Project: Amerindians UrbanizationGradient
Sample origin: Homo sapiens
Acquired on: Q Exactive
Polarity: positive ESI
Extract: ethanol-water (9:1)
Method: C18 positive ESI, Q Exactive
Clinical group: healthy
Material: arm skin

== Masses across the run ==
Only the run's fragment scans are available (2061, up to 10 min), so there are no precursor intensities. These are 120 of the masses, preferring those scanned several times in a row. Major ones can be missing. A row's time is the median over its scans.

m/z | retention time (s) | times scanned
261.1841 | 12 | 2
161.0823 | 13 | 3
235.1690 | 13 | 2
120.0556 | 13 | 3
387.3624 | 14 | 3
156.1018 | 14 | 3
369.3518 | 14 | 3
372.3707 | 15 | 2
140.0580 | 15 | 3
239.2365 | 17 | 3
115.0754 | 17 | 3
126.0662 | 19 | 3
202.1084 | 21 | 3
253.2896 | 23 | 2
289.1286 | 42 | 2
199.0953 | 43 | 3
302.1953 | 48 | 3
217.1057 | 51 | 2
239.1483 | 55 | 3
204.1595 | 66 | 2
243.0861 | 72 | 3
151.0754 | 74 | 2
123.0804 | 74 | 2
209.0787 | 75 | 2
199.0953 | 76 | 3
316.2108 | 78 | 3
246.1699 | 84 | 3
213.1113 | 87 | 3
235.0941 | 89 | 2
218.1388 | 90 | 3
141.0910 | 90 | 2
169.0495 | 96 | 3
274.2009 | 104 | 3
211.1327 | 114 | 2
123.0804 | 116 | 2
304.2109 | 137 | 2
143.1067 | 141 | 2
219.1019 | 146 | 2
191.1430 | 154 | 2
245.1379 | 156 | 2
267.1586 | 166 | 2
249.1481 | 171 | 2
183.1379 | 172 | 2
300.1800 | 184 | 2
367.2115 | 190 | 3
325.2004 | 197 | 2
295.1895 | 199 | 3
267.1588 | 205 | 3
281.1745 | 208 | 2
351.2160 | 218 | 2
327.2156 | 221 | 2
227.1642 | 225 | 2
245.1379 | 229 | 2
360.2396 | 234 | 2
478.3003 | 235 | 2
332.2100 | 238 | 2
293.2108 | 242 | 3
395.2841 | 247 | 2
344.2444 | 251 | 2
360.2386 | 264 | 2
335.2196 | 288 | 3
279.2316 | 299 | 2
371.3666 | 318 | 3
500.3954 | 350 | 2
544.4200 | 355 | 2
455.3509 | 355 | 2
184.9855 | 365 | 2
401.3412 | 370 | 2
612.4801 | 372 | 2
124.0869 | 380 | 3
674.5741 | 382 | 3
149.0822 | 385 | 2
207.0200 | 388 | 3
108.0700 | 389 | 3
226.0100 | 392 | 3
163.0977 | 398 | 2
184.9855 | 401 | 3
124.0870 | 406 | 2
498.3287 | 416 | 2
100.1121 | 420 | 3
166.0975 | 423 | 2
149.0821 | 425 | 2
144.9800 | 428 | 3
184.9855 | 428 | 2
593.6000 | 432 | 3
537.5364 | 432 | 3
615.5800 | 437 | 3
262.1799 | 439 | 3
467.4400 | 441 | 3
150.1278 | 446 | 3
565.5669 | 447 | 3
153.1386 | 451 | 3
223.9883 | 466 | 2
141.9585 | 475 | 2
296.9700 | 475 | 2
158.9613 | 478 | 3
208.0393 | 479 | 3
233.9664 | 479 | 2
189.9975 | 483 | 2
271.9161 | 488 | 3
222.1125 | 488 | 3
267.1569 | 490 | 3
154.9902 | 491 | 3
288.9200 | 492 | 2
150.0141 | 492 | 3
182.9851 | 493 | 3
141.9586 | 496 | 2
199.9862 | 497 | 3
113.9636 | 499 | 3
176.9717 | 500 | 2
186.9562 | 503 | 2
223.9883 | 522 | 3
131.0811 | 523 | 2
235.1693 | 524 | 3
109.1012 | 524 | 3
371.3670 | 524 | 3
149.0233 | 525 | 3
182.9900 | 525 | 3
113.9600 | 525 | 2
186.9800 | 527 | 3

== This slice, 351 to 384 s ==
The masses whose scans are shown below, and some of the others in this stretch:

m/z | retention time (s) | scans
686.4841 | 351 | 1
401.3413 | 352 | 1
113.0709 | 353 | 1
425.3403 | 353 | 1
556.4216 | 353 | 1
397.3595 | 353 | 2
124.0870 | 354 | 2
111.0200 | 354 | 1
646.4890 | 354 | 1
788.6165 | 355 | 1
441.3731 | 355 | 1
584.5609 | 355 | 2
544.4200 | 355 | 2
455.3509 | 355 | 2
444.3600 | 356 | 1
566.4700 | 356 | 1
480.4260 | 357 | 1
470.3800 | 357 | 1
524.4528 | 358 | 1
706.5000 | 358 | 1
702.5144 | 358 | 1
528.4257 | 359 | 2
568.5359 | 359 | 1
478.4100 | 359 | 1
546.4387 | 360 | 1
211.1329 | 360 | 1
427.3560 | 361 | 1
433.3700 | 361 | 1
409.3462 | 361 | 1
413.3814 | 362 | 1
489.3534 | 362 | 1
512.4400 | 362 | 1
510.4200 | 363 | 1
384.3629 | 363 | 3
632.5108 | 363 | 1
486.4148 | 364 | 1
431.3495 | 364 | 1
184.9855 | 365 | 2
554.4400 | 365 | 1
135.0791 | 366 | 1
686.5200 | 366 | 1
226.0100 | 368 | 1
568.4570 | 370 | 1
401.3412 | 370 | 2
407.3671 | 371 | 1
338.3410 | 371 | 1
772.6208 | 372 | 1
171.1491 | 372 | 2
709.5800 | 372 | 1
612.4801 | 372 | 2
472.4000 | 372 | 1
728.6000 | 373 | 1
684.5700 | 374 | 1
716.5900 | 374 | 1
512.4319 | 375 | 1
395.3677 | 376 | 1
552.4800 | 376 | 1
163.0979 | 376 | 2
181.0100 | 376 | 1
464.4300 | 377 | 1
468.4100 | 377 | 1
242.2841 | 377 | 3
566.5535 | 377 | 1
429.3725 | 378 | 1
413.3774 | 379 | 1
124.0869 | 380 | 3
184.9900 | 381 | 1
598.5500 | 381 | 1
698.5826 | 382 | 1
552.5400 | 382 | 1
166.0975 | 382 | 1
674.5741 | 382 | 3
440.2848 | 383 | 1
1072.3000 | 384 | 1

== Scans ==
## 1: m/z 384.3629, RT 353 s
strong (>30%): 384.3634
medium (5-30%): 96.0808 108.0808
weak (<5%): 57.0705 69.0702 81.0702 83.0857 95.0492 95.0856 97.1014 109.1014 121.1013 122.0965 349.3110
Likely formula C27H45N ([M+H]+, ion C27H46N+). Confidence 0.95.
Candidates for C27H45N [M+H]+, with the chance of each: 0.14 CC(C)CCCC(C)C1CCC2C3CCC4=CC(=N)CCC4(C)C3CCC12C (in silico); 0.03 C=C1CCC(N)CC1=CC=C1CCCC2(C)C1CCC2C(C)CCCC(C)C; 0.83 something else
Annotated peaks: 384.3634: precursor; 122.0965: C8H12N+; 109.1014: C8H13+; 108.0808: C7H10N+; 97.1014: C7H13+; 96.0808: C6H10N+; 95.0856: C7H11+; 83.0857: C6H11+; 81.0702: C6H9+; 69.0702: C5H9+; 57.0705: C4H9+

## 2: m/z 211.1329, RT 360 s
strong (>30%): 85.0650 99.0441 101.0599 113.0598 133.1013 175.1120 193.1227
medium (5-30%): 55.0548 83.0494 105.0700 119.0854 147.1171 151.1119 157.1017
Ion formula C12H19O3+; adduct and structure open. Confidence 1.00.
Annotated peaks: 193.1227: C12H17O2+; 175.1120: C12H15O+; 157.1017: C12H13+; 151.1119: C10H15O+; 147.1171: C11H15+; 119.0854: C9H11+; 113.0598: C6H9O2+; 105.0700: C8H9+; 101.0599: C5H9O2+; 99.0441: C5H7O2+; 85.0650: C5H9O+; 83.0494: C5H7O+; 55.0548: C4H7+

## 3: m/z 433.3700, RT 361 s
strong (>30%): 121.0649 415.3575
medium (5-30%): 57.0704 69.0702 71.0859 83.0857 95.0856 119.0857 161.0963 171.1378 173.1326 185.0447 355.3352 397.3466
Tentative composition C28H49O3+. Another ion of the same compound would help confirm this. Confidence 0.70.
Annotated peaks: 415.3575: C28H47O2+; 397.3466: C28H45O+; 355.3352: C26H43+; 173.1326: C13H17+; 171.1378: C10H19O2+; 161.0963: C11H13O+; 121.0649: C8H9O+; 119.0857: C9H11+; 95.0856: C7H11+; 83.0857: C6H11+; 71.0859: C5H11+; 69.0702: C5H9+; 57.0704: C4H9+

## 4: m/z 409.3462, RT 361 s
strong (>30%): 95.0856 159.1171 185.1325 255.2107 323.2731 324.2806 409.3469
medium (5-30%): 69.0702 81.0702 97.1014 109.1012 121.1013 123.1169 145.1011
Tentative composition C29H45O+. Confidence 0.77.
Annotated peaks: 409.3469: precursor; 324.2806: C24H36+•; 323.2731: C24H35+; 255.2107: C19H27+; 185.1325: C14H17+; 159.1171: C12H15+; 145.1011: C11H13+; 123.1169: C9H15+; 109.1012: C8H13+; 97.1014: C7H13+; 95.0856: C7H11+; 81.0702: C6H9+; 69.0702: C5H9+

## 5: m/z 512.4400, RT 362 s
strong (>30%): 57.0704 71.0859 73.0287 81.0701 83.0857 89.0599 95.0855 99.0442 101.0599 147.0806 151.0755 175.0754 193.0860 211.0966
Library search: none. No formula scored well. Small ions: 101.0599 C5H9O2+, 99.0442 C5H7O2+, 95.0855 C7H11+, 89.0599 C4H9O2+, 83.0857 C6H11+, 81.0701 C6H9+, 73.0287 C3H5O2+, 71.0859 C5H11+, 57.0704 C4H9+.

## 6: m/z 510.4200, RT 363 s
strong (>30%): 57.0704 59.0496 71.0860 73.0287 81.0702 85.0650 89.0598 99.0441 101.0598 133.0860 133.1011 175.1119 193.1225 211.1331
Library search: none. No formula scored well. Small ions: 101.0598 C5H9O2+, 99.0441 C5H7O2+, 89.0598 C4H9O2+, 85.0650 C5H9O+, 81.0702 C6H9+, 73.0287 C3H5O2+, 71.0860 C5H11+, 59.0496 C3H7O+, 57.0704 C4H9+.

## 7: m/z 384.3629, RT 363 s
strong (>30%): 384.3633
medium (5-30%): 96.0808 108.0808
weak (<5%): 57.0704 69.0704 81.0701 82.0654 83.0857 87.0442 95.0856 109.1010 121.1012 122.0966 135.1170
Likely formula C27H45N ([M+H]+, ion C27H46N+). Confidence 0.95. Class: Steroids and steroid derivatives.
Candidates for C27H45N [M+H]+, with the chance of each: 0.14 CC(C)CCCC(C)C1CCC2C3CCC4=CC(=N)CCC4(C)C3CCC12C (in silico); 0.03 C=C1CCC(N)CC1=CC=C1CCCC2(C)C1CCC2C(C)CCCC(C)C; 0.83 something else
Annotated peaks: 384.3633: precursor; 135.1170: C10H15+; 122.0966: C8H12N+; 109.1010: C8H13+; 108.0808: C7H10N+; 96.0808: C6H10N+; 95.0856: C7H11+; 83.0857: C6H11+; 82.0654: C5H8N+; 81.0701: C6H9+; 69.0704: C5H9+; 57.0704: C4H9+

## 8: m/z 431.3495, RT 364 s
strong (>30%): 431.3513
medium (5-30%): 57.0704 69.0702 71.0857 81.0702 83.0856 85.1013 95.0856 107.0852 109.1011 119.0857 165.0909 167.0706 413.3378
Likely formula C28H46O3 ([M+H]+, ion C28H47O3+). Confidence 0.75.
Annotated peaks: 431.3513: precursor; 167.0706: C9H11O3+; 165.0909: C10H13O2+; 119.0857: C9H11+; 109.1011: C8H13+; 107.0852: C8H11+; 95.0856: C7H11+; 85.1013: C6H13+; 83.0856: C6H11+; 81.0702: C6H9+; 71.0857: C5H11+; 69.0702: C5H9+; 57.0704: C4H9+

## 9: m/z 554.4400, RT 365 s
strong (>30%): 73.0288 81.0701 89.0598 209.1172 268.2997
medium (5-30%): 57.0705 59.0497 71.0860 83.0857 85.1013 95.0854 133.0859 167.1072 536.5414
Tentative composition C32H60NO6+. Another ion of the same compound would help confirm this. Confidence 0.59.
Annotated peaks: 268.2997: C18H38N+; 209.1172: C12H17O3+; 167.1072: C10H15O2+; 95.0854: C7H11+; 85.1013: C6H13+; 83.0857: C6H11+; 81.0701: C6H9+; 73.0288: C3H5O2+; 71.0860: C5H11+; 59.0497: C3H7O+; 57.0705: C4H9+

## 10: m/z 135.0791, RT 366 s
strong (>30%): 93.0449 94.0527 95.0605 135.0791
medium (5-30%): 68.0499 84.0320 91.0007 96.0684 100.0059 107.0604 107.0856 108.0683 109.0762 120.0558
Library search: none. No formula scored well. Losses from the precursor: HCN to 108.0683. Small ions: 107.0856 C8H11+, 107.0604 C6H7N2+, 95.0605 C5H7N2+, 93.0449 C5H5N2+, 68.0499 C4H6N+.

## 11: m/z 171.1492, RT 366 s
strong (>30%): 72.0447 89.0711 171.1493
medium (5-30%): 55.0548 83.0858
Likely formula C9H18N2O ([M+H]+, ion C9H19N2O+). Confidence 0.90.
Candidates for C9H18N2O [M+H]+, with the chance of each: 0.28 3-Cyclohexyl-1,1-dimethylurea, CN(C)C(=O)NC1CCCCC1; 0.72 something else
Annotated peaks: 171.1493: precursor; 89.0711: C3H9N2O+; 83.0858: C6H11+; 72.0447: C3H6NO+; 55.0548: C4H7+

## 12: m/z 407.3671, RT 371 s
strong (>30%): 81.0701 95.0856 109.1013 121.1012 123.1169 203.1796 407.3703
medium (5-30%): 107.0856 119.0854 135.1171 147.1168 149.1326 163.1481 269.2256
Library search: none. Tentative formulas, best first: C30H47+ 0.89. Assuming C30H47+: assigned product ions: 269.2256 C20H29+, 203.1796 C15H23+, 163.1481 C12H19+, 149.1326 C11H17+, 147.1168 C11H15+, 135.1171 C10H15+, 123.1169 C9H15+, 119.0854 C9H11+, 109.1013 C8H13+, 107.0856 C8H11+, 95.0856 C7H11+, 81.0701 C6H9+.

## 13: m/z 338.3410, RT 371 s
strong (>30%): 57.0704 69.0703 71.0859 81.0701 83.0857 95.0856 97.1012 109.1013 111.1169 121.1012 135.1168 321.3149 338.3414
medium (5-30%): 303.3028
Likely formula C22H43NO ([M+H]+, ion C22H44NO+). Confidence 0.95.
Annotated peaks: 338.3414: precursor; 321.3149: C22H41O+; 135.1168: C10H15+; 111.1169: C8H15+; 109.1013: C8H13+; 97.1012: C7H13+; 95.0856: C7H11+; 83.0857: C6H11+; 81.0701: C6H9+; 71.0859: C5H11+; 69.0703: C5H9+; 57.0704: C4H9+

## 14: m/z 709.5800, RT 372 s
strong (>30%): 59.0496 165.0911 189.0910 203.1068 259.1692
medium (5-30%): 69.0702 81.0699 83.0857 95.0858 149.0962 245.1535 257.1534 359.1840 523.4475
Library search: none. Tentative formulas, best first: C46H77O5+ 0.12. Small ions: 95.0858 C7H11+, 83.0857 C6H11+, 81.0699 C6H9+, 69.0702 C5H9+, 59.0496 C3H7O+.

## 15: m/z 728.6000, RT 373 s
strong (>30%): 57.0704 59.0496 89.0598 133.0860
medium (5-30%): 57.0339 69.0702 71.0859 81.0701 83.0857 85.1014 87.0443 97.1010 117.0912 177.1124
Tentative composition C42H82NO8+.
Annotated peaks: 117.0912: C6H13O2+; 97.1010: C7H13+; 87.0443: C4H7O2+; 85.1014: C6H13+; 83.0857: C6H11+; 81.0701: C6H9+; 71.0859: C5H11+; 69.0702: C5H9+; 59.0496: C3H7O+; 57.0704: C4H9+; 57.0339: C3H5O+

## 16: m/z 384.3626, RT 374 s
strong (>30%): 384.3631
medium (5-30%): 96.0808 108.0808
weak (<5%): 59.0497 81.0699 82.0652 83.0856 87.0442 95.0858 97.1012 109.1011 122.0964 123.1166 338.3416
Likely formula C27H45N ([M+H]+, ion C27H46N+). Confidence 0.97.
Candidates for C27H45N [M+H]+, with the chance of each: 0.17 CC(C)CCCC(C)C1CCC2C3CCC4=CC(=N)CCC4(C)C3CCC12C (in silico); 0.83 something else
Annotated peaks: 384.3631: precursor; 123.1166: C9H15+; 122.0964: C8H12N+; 109.1011: C8H13+; 108.0808: C7H10N+; 97.1012: C7H13+; 96.0808: C6H10N+; 95.0858: C7H11+; 83.0856: C6H11+; 82.0652: C5H8N+; 81.0699: C6H9+

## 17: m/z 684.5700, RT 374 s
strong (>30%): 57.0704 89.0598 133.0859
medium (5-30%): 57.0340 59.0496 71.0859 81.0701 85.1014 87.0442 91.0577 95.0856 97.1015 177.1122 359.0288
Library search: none. No formula scored well. Small ions: 97.1015 C7H13+, 95.0856 C7H11+, 89.0598 C4H9O2+, 87.0442 C4H7O2+, 85.1014 C6H13+, 81.0701 C6H9+, 71.0859 C5H11+, 59.0496 C3H7O+, 57.0704 C4H9+, 57.0340 C3H5O+.

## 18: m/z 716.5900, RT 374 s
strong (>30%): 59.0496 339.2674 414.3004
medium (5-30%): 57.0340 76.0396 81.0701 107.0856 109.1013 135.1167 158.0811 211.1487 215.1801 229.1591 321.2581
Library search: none. No formula scored well. Small ions: 135.1167 C10H15+, 109.1013 C8H13+, 107.0856 C8H11+, 81.0701 C6H9+, 76.0396 C2H6NO2+, 59.0496 C3H7O+, 57.0340 C3H5O+.

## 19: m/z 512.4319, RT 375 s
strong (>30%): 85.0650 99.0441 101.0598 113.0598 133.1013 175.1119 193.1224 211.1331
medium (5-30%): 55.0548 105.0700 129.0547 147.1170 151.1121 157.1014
Likely formula C30H54O5 ([M+NH4]+, ion C30H58NO5+). Confidence 0.78.
Annotated peaks: 211.1331: C12H19O3+; 193.1224: C12H17O2+; 175.1119: C12H15O+; 157.1014: C12H13+; 151.1121: C10H15O+; 147.1170: C11H15+; 129.0547: C6H9O3+; 113.0598: C6H9O2+; 105.0700: C8H9+; 101.0598: C5H9O2+; 99.0441: C5H7O2+; 85.0650: C5H9O+; 55.0548: C4H7+

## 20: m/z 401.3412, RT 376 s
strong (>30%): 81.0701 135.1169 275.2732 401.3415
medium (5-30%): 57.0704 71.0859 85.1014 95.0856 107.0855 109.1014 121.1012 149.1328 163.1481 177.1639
Ion formula C27H45O2+; adduct and structure open. Confidence 1.00.
Annotated peaks: 401.3415: precursor; 275.2732: C20H35+; 177.1639: C13H21+; 163.1481: C12H19+; 149.1328: C11H17+; 135.1169: C10H15+; 109.1014: C8H13+; 107.0855: C8H11+; 95.0856: C7H11+; 85.1014: C6H13+; 81.0701: C6H9+; 71.0859: C5H11+; 57.0704: C4H9+

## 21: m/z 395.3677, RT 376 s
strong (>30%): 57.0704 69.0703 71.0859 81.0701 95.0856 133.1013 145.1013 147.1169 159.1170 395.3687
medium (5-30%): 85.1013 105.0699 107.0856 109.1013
Likely formula C29H50O2 ([M+H-2H2O]+, ion C29H47+). Confidence 0.86.
Annotated peaks: 395.3687: precursor; 159.1170: C12H15+; 147.1169: C11H15+; 145.1013: C11H13+; 109.1013: C8H13+; 107.0856: C8H11+; 105.0699: C8H9+; 95.0856: C7H11+; 85.1013: C6H13+; 81.0701: C6H9+; 71.0859: C5H11+; 69.0703: C5H9+; 57.0704: C4H9+

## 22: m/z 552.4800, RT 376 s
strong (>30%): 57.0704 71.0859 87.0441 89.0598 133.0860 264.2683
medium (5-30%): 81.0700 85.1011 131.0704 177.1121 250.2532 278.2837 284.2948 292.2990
Ion formula C30H66NO7+; adduct and structure open. Confidence 0.92. Class: Organooxygen compounds. This scan alone may not settle the call.
Annotated peaks: 292.2990: C20H38N+; 284.2948: C18H38NO+; 278.2837: C19H36N+; 264.2683: C18H34N+; 250.2532: C17H32N+; 131.0704: C6H11O3+; 87.0441: C4H7O2+; 85.1011: C6H13+; 81.0700: C6H9+; 71.0859: C5H11+; 57.0704: C4H9+

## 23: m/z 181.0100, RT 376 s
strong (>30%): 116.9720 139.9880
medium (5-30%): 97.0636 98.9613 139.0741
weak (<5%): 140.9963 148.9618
Reads as inorganic or metal-containing ion. This scan alone may not settle the call. Confidence 0.78.

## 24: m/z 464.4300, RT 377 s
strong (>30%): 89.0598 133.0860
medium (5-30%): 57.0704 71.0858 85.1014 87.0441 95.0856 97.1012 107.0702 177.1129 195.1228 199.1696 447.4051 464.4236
[M+NH4]+ of C26H54O5; a weak lead is 2-[2-[2-(2-octadecoxyethoxy)ethoxy]ethoxy]ethanol, CCCCCCCCCCCCCCCCCCOCCOCCOCCOCCO or something close to it. Confidence 0.66.
Annotated peaks: 447.4051: C26H55O5+; 199.1696: C12H23O2+; 195.1228: C8H19O5+; 107.0702: C4H11O3+; 97.1012: C7H13+; 95.0856: C7H11+; 87.0441: C4H7O2+; 85.1014: C6H13+; 71.0858: C5H11+; 57.0704: C4H9+

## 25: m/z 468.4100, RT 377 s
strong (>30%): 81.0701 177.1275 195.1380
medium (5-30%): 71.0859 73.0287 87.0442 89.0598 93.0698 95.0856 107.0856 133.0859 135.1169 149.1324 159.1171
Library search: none. No formula scored well. Small ions: 159.1171 C12H15+, 149.1324 C11H17+, 135.1169 C10H15+, 107.0856 C8H11+, 95.0856 C7H11+, 93.0698 C7H9+, 89.0598 C4H9O2+, 87.0442 C4H7O2+, 81.0701 C6H9+, 73.0287 C3H5O2+, 71.0859 C5H11+.

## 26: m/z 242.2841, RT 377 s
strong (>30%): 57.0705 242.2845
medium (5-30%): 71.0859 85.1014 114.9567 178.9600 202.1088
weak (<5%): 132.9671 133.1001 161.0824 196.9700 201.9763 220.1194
Ion formula C16H36N+; adduct and structure open. Confidence 1.00.
Annotated peaks: 242.2845: precursor; 85.1014: C6H13+; 71.0859: C5H11+; 57.0705: C4H9+

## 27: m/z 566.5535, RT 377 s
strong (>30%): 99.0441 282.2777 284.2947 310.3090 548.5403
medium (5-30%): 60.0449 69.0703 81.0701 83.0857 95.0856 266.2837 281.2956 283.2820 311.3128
Tentatively the lipid Cer 36:1;O2 (C36H71NO3, [M+H]+). Confidence 0.60.
Annotated peaks: 548.5403: C36H70NO2+; 284.2947: C18H38NO+; 266.2837: C18H36N+; 99.0441: C5H7O2+; 95.0856: C7H11+; 83.0857: C6H11+; 81.0701: C6H9+; 69.0703: C5H9+; 60.0449: C2H6NO+

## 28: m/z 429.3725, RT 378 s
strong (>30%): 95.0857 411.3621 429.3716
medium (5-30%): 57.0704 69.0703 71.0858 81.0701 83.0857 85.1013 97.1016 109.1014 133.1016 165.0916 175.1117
[M+H]+ of C29H48O2; a weak lead is CCC(CCC(C)C1CCC2C3C(=O)C=C4CC(O)CCC4(C)C3CCC12C)C(C)C or something close to it. Confidence 0.51. Class: Steroids and steroid derivatives.
Candidates for C29H48O2 [M+H]+, with the chance of each: 0.39 CCC(CCC(C)C1CCC2C3C(=O)C=C4CC(O)CCC4(C)C3CCC12C)C(C)C; 0.08 Stigmastane-3,6-dione, CCC(CCC(C)C1CCC2C3CC(=O)C4CC(=O)CCC4(C)C3CCC12C)C(C)C; 0.04 CCC(CCC(C)C1CCC2C3C(C=O)=C4CC(O)CCC4(C)C3CCC12C)C(C)C; 0.03 CCC(CCC(C)C1CCC2C3C(=O)C(=O)C4CCCCC4(C)C3CCC12C)C(C)C; 0.46 something else
Annotated peaks: 429.3716: precursor; 411.3621: C29H47O+; 175.1117: C12H15O+; 165.0916: C10H13O2+; 109.1014: C8H13+; 97.1016: C7H13+; 95.0857: C7H11+; 85.1013: C6H13+; 83.0857: C6H11+; 81.0701: C6H9+; 71.0858: C5H11+; 69.0703: C5H9+; 57.0704: C4H9+

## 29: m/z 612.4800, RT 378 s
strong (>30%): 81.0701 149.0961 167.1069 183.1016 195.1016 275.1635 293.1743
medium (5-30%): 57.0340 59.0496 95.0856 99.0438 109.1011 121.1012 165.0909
Tentative composition C35H66NO7+. Confidence 0.58.
Annotated peaks: 293.1743: C17H25O4+; 275.1635: C17H23O3+; 195.1016: C11H15O3+; 183.1016: C10H15O3+; 167.1069: C10H15O2+; 165.0909: C10H13O2+; 149.0961: C10H13O+; 109.1011: C8H13+; 99.0438: C5H7O2+; 95.0856: C7H11+; 81.0701: C6H9+; 59.0496: C3H7O+; 57.0340: C3H5O+

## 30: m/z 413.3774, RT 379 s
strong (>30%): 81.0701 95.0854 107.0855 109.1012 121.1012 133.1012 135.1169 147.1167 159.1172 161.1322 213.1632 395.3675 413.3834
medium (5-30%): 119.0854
Appears at about the same time as scan 21, and the two masses fit one molecule, C29H50O2, as [M+H-2H2O]+ there and [M+H-H2O]+ here. The ion is then C29H49O+.
Annotated peaks: 395.3675: C29H47+; 213.1632: C16H21+; 161.1322: C12H17+; 159.1172: C12H15+; 147.1167: C11H15+; 135.1169: C10H15+; 119.0854: C9H11+; 109.1012: C8H13+; 107.0855: C8H11+; 95.0854: C7H11+; 81.0701: C6H9+

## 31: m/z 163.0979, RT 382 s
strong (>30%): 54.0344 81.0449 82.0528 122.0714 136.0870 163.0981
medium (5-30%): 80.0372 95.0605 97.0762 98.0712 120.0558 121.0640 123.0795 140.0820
Ion formula C8H11N4+; adduct and structure open. Confidence 1.00.
Annotated peaks: 163.0981: precursor; 136.0870: C7H10N3+; 122.0714: C6H8N3+; 121.0640: C6H7N3+•; 120.0558: C6H6N3+; 98.0712: C4H8N3+; 97.0762: C5H9N2+; 95.0605: C5H7N2+; 81.0449: C4H5N2+; 54.0344: C3H4N+

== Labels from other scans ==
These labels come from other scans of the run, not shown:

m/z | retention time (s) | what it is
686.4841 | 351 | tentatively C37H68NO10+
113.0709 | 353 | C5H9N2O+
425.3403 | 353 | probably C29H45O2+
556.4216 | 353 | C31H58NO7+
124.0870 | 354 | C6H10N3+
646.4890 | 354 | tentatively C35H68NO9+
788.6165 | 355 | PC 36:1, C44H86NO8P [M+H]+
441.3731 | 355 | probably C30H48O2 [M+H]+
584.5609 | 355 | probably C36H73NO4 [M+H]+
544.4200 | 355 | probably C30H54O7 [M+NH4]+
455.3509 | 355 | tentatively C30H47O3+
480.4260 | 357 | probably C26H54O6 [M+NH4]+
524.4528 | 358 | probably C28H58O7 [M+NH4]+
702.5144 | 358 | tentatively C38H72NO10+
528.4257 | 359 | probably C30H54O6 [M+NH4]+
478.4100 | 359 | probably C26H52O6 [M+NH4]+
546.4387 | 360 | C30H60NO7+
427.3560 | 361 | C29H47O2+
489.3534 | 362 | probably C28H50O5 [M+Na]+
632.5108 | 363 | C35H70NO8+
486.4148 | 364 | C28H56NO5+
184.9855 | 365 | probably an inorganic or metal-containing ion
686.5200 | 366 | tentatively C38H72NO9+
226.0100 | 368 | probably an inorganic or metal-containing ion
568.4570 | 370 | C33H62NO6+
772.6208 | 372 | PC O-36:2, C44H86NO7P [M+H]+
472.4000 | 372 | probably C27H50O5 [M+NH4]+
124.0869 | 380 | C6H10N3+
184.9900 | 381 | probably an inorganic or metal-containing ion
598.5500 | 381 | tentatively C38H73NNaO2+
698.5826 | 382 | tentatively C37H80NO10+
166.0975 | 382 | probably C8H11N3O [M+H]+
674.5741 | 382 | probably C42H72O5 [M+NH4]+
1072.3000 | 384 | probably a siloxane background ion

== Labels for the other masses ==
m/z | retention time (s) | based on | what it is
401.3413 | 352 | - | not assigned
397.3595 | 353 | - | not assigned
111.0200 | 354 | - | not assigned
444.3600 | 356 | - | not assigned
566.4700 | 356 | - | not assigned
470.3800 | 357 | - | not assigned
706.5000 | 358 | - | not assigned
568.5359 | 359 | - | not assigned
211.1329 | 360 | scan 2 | C12H19O3+
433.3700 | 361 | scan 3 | tentatively C28H49O3+
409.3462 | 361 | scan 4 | tentatively C29H45O+
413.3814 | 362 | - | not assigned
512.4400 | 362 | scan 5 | not assigned
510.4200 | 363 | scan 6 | not assigned
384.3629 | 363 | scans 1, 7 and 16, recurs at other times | probably C27H45N [M+H]+ (perhaps background, or a peak's tail)
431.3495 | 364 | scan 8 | probably C28H46O3 [M+H]+
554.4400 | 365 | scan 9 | tentatively C32H60NO6+
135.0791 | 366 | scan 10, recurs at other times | not assigned (perhaps background, or a peak's tail)
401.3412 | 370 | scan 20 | C27H45O2+
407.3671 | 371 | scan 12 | not assigned
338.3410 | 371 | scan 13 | probably C22H43NO [M+H]+
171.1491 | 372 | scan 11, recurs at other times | probably C9H18N2O [M+H]+ (perhaps background, or a peak's tail)
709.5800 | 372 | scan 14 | not assigned
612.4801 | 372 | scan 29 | tentatively C35H66NO7+
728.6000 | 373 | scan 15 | tentatively C42H82NO8+
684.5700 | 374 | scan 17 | not assigned
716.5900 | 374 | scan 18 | not assigned
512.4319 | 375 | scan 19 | probably C30H54O5 [M+NH4]+
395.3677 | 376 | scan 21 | probably C29H50O2 [M+H-2H2O]+
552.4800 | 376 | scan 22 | probably C30H66NO7+
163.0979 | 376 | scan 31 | C8H11N4+
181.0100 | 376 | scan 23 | probably an inorganic or metal-containing ion
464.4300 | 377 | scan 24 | tentatively 2-[2-[2-(2-octadecoxyethoxy)ethoxy]ethoxy]ethanol or an isomer, C26H54O5 [M+NH4]+, usually a lab contaminant
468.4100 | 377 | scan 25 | not assigned
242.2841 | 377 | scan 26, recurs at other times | C16H36N+ (perhaps background, or a peak's tail)
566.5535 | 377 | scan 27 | tentatively Cer 36:1;O2, C36H71NO3 [M+H]+
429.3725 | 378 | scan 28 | tentatively CCC(CCC(C)C1CCC2C3C(=O)C=C4CC(O)CCC4(C)C3CCC12C)C(C)C or an isomer, C29H48O2 [M+H]+
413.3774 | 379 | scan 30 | C29H49O+
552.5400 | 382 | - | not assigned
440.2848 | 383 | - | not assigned